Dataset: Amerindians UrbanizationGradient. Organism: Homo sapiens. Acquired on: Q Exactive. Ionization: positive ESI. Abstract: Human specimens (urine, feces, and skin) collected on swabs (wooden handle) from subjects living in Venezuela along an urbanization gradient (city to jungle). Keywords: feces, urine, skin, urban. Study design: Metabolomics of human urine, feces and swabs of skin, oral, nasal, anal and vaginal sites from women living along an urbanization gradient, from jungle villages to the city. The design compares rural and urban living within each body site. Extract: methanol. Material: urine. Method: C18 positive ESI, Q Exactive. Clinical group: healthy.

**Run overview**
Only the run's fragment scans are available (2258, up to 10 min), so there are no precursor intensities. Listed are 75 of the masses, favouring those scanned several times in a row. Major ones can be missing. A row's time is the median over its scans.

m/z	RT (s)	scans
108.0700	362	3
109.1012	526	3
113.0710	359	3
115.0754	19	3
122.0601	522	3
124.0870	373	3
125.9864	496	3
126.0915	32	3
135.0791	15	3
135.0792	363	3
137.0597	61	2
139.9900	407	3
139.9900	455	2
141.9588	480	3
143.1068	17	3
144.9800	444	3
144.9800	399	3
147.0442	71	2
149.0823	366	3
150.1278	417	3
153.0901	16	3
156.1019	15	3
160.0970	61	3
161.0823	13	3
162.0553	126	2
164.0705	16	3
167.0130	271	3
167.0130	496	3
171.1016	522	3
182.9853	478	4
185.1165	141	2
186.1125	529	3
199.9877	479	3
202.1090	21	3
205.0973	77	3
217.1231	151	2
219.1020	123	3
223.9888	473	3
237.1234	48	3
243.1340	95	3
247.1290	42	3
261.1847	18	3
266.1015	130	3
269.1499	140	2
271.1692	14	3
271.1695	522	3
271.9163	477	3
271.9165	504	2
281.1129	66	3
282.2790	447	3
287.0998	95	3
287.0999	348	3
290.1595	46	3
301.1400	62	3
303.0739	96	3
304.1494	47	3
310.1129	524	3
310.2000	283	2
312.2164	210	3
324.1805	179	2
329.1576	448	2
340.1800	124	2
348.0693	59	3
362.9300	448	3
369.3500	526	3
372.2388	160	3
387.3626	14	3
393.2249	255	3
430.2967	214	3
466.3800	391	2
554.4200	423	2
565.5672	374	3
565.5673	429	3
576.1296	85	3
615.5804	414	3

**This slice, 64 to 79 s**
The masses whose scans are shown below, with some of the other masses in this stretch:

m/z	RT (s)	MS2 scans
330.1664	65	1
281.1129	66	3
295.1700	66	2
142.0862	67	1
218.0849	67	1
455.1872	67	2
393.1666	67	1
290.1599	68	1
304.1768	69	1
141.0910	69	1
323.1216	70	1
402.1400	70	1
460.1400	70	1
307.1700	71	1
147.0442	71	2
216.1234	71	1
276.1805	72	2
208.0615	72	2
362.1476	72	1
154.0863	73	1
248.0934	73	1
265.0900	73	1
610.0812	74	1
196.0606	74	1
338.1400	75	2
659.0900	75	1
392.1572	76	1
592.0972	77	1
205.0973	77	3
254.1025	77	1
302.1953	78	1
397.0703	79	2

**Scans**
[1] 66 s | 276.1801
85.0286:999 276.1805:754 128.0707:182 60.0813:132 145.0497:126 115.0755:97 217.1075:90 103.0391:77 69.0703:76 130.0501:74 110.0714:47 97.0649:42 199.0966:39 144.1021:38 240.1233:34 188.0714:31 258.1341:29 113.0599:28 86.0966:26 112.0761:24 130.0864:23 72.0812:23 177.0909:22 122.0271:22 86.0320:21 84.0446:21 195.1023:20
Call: acylcarnitine; CAR 6:0;O; C13H25NO5; [M+H]+.
Annotated peaks:
  60.0813: C3H10N+
  69.0703: C5H9+
  85.0286: C4H5O2+
  97.0649: C6H9O+
  103.0391: C4H7O3+
  115.0755: C6H11O2+
  128.0707: C6H10NO2+
  130.0501: C5H8NO3+
  145.0497: C6H9O4+
  217.1075: C10H17O5+
  276.1805: C13H26NO5+ (precursor)

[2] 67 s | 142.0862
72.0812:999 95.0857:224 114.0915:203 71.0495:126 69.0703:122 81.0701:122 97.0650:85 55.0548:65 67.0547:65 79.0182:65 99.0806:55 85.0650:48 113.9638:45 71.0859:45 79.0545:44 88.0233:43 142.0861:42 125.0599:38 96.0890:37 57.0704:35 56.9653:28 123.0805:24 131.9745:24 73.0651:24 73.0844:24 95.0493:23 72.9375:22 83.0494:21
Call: Ion formula C7H12NO2+; adduct and structure open. May be an in-source fragment. (p = 1.00).
Annotated peaks:
  55.0548: C4H7+
  67.0547: C5H7+
  69.0703: C5H9+
  71.0495: C4H7O+
  71.0859: C5H11+
  72.0812: C4H10N+
  79.0182: C5H3O+
  79.0545: C6H7+
  81.0701: C6H9+
  85.0650: C5H9O+
  97.0650: C6H9O+
  99.0806: C6H11O+
  114.0915: C6H12NO+
  142.0861: C7H12NO2+ (precursor)

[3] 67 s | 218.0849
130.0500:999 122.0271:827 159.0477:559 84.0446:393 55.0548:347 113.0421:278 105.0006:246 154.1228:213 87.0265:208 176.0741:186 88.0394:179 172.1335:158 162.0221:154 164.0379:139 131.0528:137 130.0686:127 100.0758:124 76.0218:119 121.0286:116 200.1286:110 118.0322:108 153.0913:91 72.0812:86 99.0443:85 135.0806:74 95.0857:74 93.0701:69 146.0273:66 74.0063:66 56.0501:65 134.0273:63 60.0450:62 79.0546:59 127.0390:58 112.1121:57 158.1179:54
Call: Ion C9H16NO3S+, likely [M+H]+ of C9H15NO3S; structure open. (p = 0.86). Class: Carboxylic acids and derivatives.
Annotated peaks:
  55.0548: C4H7+
  56.0501: C3H6N+
  60.0450: C2H6NO+
  72.0812: C4H10N+
  74.0063: C2H4NS+
  76.0218: C2H6NS+
  79.0546: C6H7+
  84.0446: C4H6NO+
  87.0265: C4H7S+
  88.0394: C3H6NO2+
  93.0701: C7H9+
  95.0857: C7H11+
  99.0443: C5H7O2+
  100.0758: C5H10NO+
  105.0006: C3H5O2S+
  112.1121: C7H14N+
  113.0421: C6H9S+
  118.0322: C4H8NOS+
  121.0286: C7H5O2+
  122.0271: C3H8NO2S+
  127.0390: C6H7O3+
  130.0500: C5H8NO3+
  130.0686: C6H12NS+
  134.0273: C4H8NO2S+
  135.0806: C9H11O+
  146.0273: C5H8NO2S+
  153.0913: C9H13O2+
  154.1228: C9H16NO+
  158.1179: C8H16NO2+
  159.0477: C7H11O2S+
  162.0221: C5H8NO3S+
  164.0379: C5H10NO3S+
  176.0741: C7H14NO2S+

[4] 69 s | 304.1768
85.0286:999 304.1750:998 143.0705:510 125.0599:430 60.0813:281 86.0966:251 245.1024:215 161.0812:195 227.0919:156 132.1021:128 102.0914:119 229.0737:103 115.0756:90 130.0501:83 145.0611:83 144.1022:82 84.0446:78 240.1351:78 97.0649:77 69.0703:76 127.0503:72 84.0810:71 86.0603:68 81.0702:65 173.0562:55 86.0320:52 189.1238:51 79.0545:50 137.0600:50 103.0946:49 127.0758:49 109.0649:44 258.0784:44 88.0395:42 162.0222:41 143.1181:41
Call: acylcarnitine; CAR 7:1;O2; C14H25NO6; [M+H]+. Only the carbons, unsaturation and extra oxygens of the chain are known.
Annotated peaks:
  60.0813: C3H10N+
  69.0703: C5H9+
  79.0545: C6H7+
  81.0702: C6H9+
  84.0446: C4H6NO+
  84.0810: C5H10N+
  85.0286: C4H5O2+
  86.0603: C4H8NO+
  86.0966: C5H12N+
  88.0395: C3H6NO2+
  97.0649: C6H9O+
  102.0914: C5H12NO+
  109.0649: C7H9O+
  115.0756: C6H11O2+
  125.0599: C7H9O2+
  127.0758: C7H11O2+
  130.0501: C5H8NO3+
  132.1021: C6H14NO2+
  137.0600: C8H9O2+
  143.0705: C7H11O3+
  144.1022: C7H14NO2+
  161.0812: C7H13O4+
  227.0919: C11H15O5+
  245.1024: C11H17O6+
  304.1750: C14H26NO6+ (precursor)

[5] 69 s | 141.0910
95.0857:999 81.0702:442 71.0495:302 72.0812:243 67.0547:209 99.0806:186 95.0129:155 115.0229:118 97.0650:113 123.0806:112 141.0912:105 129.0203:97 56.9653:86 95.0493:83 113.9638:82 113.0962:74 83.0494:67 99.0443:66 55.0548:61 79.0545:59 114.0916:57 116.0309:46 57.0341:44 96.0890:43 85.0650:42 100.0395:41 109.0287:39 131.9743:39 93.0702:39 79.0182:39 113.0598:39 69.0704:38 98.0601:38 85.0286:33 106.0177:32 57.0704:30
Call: Ion formula C8H13O2+; adduct and structure open. (p = 1.00).
Annotated peaks:
  55.0548: C4H7+
  57.0341: C3H5O+
  67.0547: C5H7+
  71.0495: C4H7O+
  79.0545: C6H7+
  81.0702: C6H9+
  83.0494: C5H7O+
  85.0650: C5H9O+
  95.0493: C6H7O+
  95.0857: C7H11+
  97.0650: C6H9O+
  99.0443: C5H7O2+
  99.0806: C6H11O+
  113.0962: C7H13O+
  123.0806: C8H11O+
  141.0912: C8H13O2+ (precursor)

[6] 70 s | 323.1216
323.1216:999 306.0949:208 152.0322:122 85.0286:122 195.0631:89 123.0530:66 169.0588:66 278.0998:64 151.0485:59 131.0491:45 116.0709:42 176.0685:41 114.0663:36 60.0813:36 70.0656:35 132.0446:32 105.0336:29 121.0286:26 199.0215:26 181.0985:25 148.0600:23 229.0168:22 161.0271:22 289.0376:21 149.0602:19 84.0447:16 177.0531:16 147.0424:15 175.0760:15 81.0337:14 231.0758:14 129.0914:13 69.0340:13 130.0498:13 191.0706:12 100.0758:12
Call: Ion C13H20N2NaO6+, likely [M+Na]+ of C13H20N2O6; structure open. (p = 0.95). Class: Carboxylic acids and derivatives.
Annotated peaks:
  60.0813: C3H10N+
  69.0340: C4H5O+
  70.0656: C4H8N+
  81.0337: C5H5O+
  84.0447: C4H6NO+
  85.0286: C4H5O2+
  100.0758: C5H10NO+
  105.0336: C7H5O+
  116.0709: C5H10NO2+
  121.0286: C7H5O2+
  123.0530: C4H8N2NaO+
  129.0914: C7H13O2+
  130.0498: C5H8NO3+
  131.0491: C9H7O+
  132.0446: C8H6NO+
  147.0424: C7H8NaO2+
  148.0600: C5H10NO4+
  149.0602: C9H9O2+
  151.0485: C5H8N2NaO2+
  152.0322: C5H7NNaO3+
  169.0588: C5H10N2NaO3+
  175.0760: C11H11O2+
  176.0685: C8H11NNaO2+
  177.0531: C8H10NaO3+
  191.0706: C11H11O3+
  195.0631: C8H12NaO4+
  199.0215: C6H8NaO6+
  231.0758: C12H11N2O3+
  278.0998: C12H17NNaO5+
  306.0949: C13H17NNaO6+
  323.1216: C13H20N2NaO6+ (precursor)

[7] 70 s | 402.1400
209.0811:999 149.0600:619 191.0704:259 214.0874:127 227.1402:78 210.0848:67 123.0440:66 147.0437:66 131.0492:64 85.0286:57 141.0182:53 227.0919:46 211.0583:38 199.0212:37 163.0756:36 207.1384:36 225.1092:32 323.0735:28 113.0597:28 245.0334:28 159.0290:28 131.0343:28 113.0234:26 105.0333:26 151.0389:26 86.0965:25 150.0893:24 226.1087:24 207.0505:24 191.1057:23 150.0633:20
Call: Ion C17H24NO10+, likely [M+NH4]+ of C17H20O10; structure open. (p = 0.96).
Annotated peaks:
  85.0286: C4H5O2+
  123.0440: C7H7O2+
  131.0492: C9H7O+
  141.0182: C6H5O4+
  147.0437: C9H7O2+
  149.0600: C9H9O2+
  191.0704: C11H11O3+
  209.0811: C11H13O4+
  214.0874: C13H12NO2+
  227.0919: C11H15O5+

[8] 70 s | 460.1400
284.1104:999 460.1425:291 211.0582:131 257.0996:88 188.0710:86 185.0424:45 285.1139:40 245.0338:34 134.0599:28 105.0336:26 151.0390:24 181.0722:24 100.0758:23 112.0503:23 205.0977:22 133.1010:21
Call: Tentative composition C17H27NNaO12+. Another ion of the same compound would help confirm this. (p = 0.66).
Annotated peaks:
  185.0424: C6H10NaO5+
  188.0710: C11H10NO2+
  211.0582: C8H12NaO5+
  257.0996: C10H18NaO6+
  284.1104: C11H19NNaO6+
  460.1425: C17H27NNaO12+ (precursor)

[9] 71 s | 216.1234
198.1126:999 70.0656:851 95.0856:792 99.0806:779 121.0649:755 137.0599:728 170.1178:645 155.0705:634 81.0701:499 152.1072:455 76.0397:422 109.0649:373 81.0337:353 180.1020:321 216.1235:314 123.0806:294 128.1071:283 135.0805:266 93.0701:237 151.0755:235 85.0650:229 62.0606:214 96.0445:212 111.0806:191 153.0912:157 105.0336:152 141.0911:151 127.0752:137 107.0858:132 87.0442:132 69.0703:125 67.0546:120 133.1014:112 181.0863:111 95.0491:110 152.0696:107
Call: Ion C10H18NO4+, likely [M+H]+ of C10H17NO4; structure open. (p = 0.93). Class: Carboxylic acids and derivatives.
Annotated peaks:
  62.0606: C2H8NO+
  67.0546: C5H7+
  69.0703: C5H9+
  70.0656: C4H8N+
  76.0397: C2H6NO2+
  81.0337: C5H5O+
  81.0701: C6H9+
  85.0650: C5H9O+
  87.0442: C4H7O2+
  93.0701: C7H9+
  95.0491: C6H7O+
  95.0856: C7H11+
  96.0445: C5H6NO+
  99.0806: C6H11O+
  105.0336: C7H5O+
  107.0858: C8H11+
  109.0649: C7H9O+
  111.0806: C7H11O+
  121.0649: C8H9O+
  123.0806: C8H11O+
  127.0752: C7H11O2+
  128.1071: C7H14NO+
  135.0805: C9H11O+
  137.0599: C8H9O2+
  141.0911: C8H13O2+
  151.0755: C9H11O2+
  152.1072: C9H14NO+
  153.0912: C9H13O2+
  155.0705: C8H11O3+
  170.1178: C9H16NO2+
  180.1020: C10H14NO2+
  181.0863: C10H13O3+
  198.1126: C10H16NO3+
  216.1235: C10H18NO4+ (precursor)

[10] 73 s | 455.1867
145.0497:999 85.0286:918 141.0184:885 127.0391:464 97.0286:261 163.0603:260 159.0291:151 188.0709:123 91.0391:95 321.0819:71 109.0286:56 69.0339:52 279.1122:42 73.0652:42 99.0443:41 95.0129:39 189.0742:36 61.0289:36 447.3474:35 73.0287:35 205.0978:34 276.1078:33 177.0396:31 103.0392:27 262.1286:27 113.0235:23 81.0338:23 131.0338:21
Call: Ion C17H31N2O12+, likely [M+NH4]+ of C17H27NO12; structure open. (p = 0.98). Class: Organooxygen compounds.
Annotated peaks:
  69.0339: C4H5O+
  73.0652: C4H9O+
  85.0286: C4H5O2+
  91.0391: C3H7O3+
  97.0286: C5H5O2+
  99.0443: C5H7O2+
  109.0286: C6H5O2+
  127.0391: C6H7O3+
  141.0184: C6H5O4+
  145.0497: C6H9O4+
  159.0291: C6H7O5+
  163.0603: C6H11O5+
  188.0709: C11H10NO2+
  321.0819: C12H17O10+

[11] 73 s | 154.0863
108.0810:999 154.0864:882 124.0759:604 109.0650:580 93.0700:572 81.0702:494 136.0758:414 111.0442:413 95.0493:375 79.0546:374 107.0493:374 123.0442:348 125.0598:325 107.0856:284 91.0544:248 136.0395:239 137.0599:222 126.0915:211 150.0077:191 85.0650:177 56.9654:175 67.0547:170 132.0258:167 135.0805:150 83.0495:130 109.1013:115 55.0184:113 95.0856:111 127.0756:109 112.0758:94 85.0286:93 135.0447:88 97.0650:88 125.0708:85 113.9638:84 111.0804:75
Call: Tentative composition C8H12NO2+. (p = 0.89).
Annotated peaks:
  55.0184: C3H3O+
  67.0547: C5H7+
  79.0546: C6H7+
  81.0702: C6H9+
  83.0495: C5H7O+
  85.0286: C4H5O2+
  85.0650: C5H9O+
  91.0544: C7H7+
  93.0700: C7H9+
  95.0493: C6H7O+
  95.0856: C7H11+
  97.0650: C6H9O+
  107.0493: C7H7O+
  108.0810: C7H10N+
  109.0650: C7H9O+
  111.0442: C6H7O2+
  111.0804: C7H11O+
  112.0758: C6H10NO+
  123.0442: C7H7O2+
  124.0759: C7H10NO+
  125.0598: C7H9O2+
  126.0915: C7H12NO+
  127.0756: C7H11O2+
  136.0758: C8H10NO+
  137.0599: C8H9O2+
  154.0864: C8H12NO2+ (precursor)

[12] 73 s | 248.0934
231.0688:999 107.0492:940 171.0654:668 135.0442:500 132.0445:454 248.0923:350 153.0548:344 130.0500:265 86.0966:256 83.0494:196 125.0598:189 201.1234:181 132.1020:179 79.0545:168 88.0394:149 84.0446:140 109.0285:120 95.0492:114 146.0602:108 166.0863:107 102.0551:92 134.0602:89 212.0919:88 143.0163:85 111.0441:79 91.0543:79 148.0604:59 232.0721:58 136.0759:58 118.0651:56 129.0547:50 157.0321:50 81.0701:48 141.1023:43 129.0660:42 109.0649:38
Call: Ion formula C10H18NO4S+; adduct and structure open. (p = 0.97).
Annotated peaks:
  79.0545: C6H7+
  81.0701: C6H9+
  83.0494: C5H7O+
  91.0543: C7H7+
  95.0492: C6H7O+
  107.0492: C7H7O+
  109.0285: C6H5O2+
  111.0441: C6H7O2+
  125.0598: C7H9O2+
  129.0547: C6H9O3+
  135.0442: C8H7O2+
  143.0163: C6H7O2S+
  153.0548: C8H9O3+
  157.0321: C7H9O2S+
  166.0863: C9H12NO2+
  171.0654: C8H11O4+
  212.0919: C10H14NO4+
  231.0688: C10H15O4S+

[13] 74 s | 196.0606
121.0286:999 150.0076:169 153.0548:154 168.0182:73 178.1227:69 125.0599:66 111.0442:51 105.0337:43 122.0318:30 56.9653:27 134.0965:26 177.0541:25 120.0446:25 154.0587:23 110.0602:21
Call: Ion formula C9H10NO4+; adduct and structure open. (p = 1.00).
Annotated peaks:
  105.0337: C7H5O+
  111.0442: C6H7O2+
  121.0286: C7H5O2+
  125.0599: C7H9O2+
  153.0548: C8H9O3+

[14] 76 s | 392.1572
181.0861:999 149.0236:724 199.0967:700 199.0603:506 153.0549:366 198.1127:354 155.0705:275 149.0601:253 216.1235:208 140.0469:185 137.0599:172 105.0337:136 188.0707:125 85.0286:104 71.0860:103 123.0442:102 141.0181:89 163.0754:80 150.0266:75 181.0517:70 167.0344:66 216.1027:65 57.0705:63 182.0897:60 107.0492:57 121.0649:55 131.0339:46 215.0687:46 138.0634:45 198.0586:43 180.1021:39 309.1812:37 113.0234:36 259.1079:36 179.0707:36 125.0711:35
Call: Losses from the precursor: C6H8O6 to 216.1235. Small ions: 85.0286 C4H5O2+, 71.0860 C5H11+, 57.0705 C4H9+. Candidate ion formulas, none certain: C16H26NO10+ 0.18.

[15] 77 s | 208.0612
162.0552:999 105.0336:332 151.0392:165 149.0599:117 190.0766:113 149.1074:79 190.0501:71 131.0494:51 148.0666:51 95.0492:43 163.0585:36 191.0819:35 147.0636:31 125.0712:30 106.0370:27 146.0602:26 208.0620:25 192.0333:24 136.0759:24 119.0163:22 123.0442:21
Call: Likely calcium adduct ion: CaC5H13N4ONa+. (p = 0.54)

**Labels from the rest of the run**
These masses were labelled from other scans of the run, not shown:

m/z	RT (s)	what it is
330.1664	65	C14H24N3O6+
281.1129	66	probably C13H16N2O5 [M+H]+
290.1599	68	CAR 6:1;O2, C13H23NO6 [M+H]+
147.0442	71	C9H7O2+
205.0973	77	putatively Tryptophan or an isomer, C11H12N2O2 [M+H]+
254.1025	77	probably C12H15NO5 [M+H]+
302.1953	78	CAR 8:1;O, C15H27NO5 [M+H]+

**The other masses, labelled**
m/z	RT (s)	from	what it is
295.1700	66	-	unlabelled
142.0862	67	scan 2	C7H12NO2+
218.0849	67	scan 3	probably C9H15NO3S [M+H]+
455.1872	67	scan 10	probably C17H27NO12 [M+NH4]+
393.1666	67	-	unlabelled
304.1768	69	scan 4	CAR 7:1;O2, C14H25NO6 [M+H]+
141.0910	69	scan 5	C8H13O2+
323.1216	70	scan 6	probably C13H20N2O6 [M+Na]+
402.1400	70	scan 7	probably C17H20O10 [M+NH4]+
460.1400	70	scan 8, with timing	probably [M+Na]+ of the molecule that gives 455.1872 (C17H27NO12)
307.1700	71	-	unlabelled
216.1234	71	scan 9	probably C10H17NO4 [M+H]+
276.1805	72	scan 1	CAR 6:0;O, C13H25NO5 [M+H]+
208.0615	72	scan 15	probably a calcium adduct ion
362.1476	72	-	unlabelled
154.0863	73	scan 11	tentatively C8H12NO2+
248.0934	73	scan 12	C10H18NO4S+
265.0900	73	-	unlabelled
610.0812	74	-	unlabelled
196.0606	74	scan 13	C9H10NO4+
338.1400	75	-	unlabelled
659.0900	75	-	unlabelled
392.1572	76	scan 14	unlabelled
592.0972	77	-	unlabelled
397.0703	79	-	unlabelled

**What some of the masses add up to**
- At 67 s, 2 masses probably come from one molecule, C17H27NO12: 455.1872 [M+NH4]+ and 460.1400 [M+Na]+.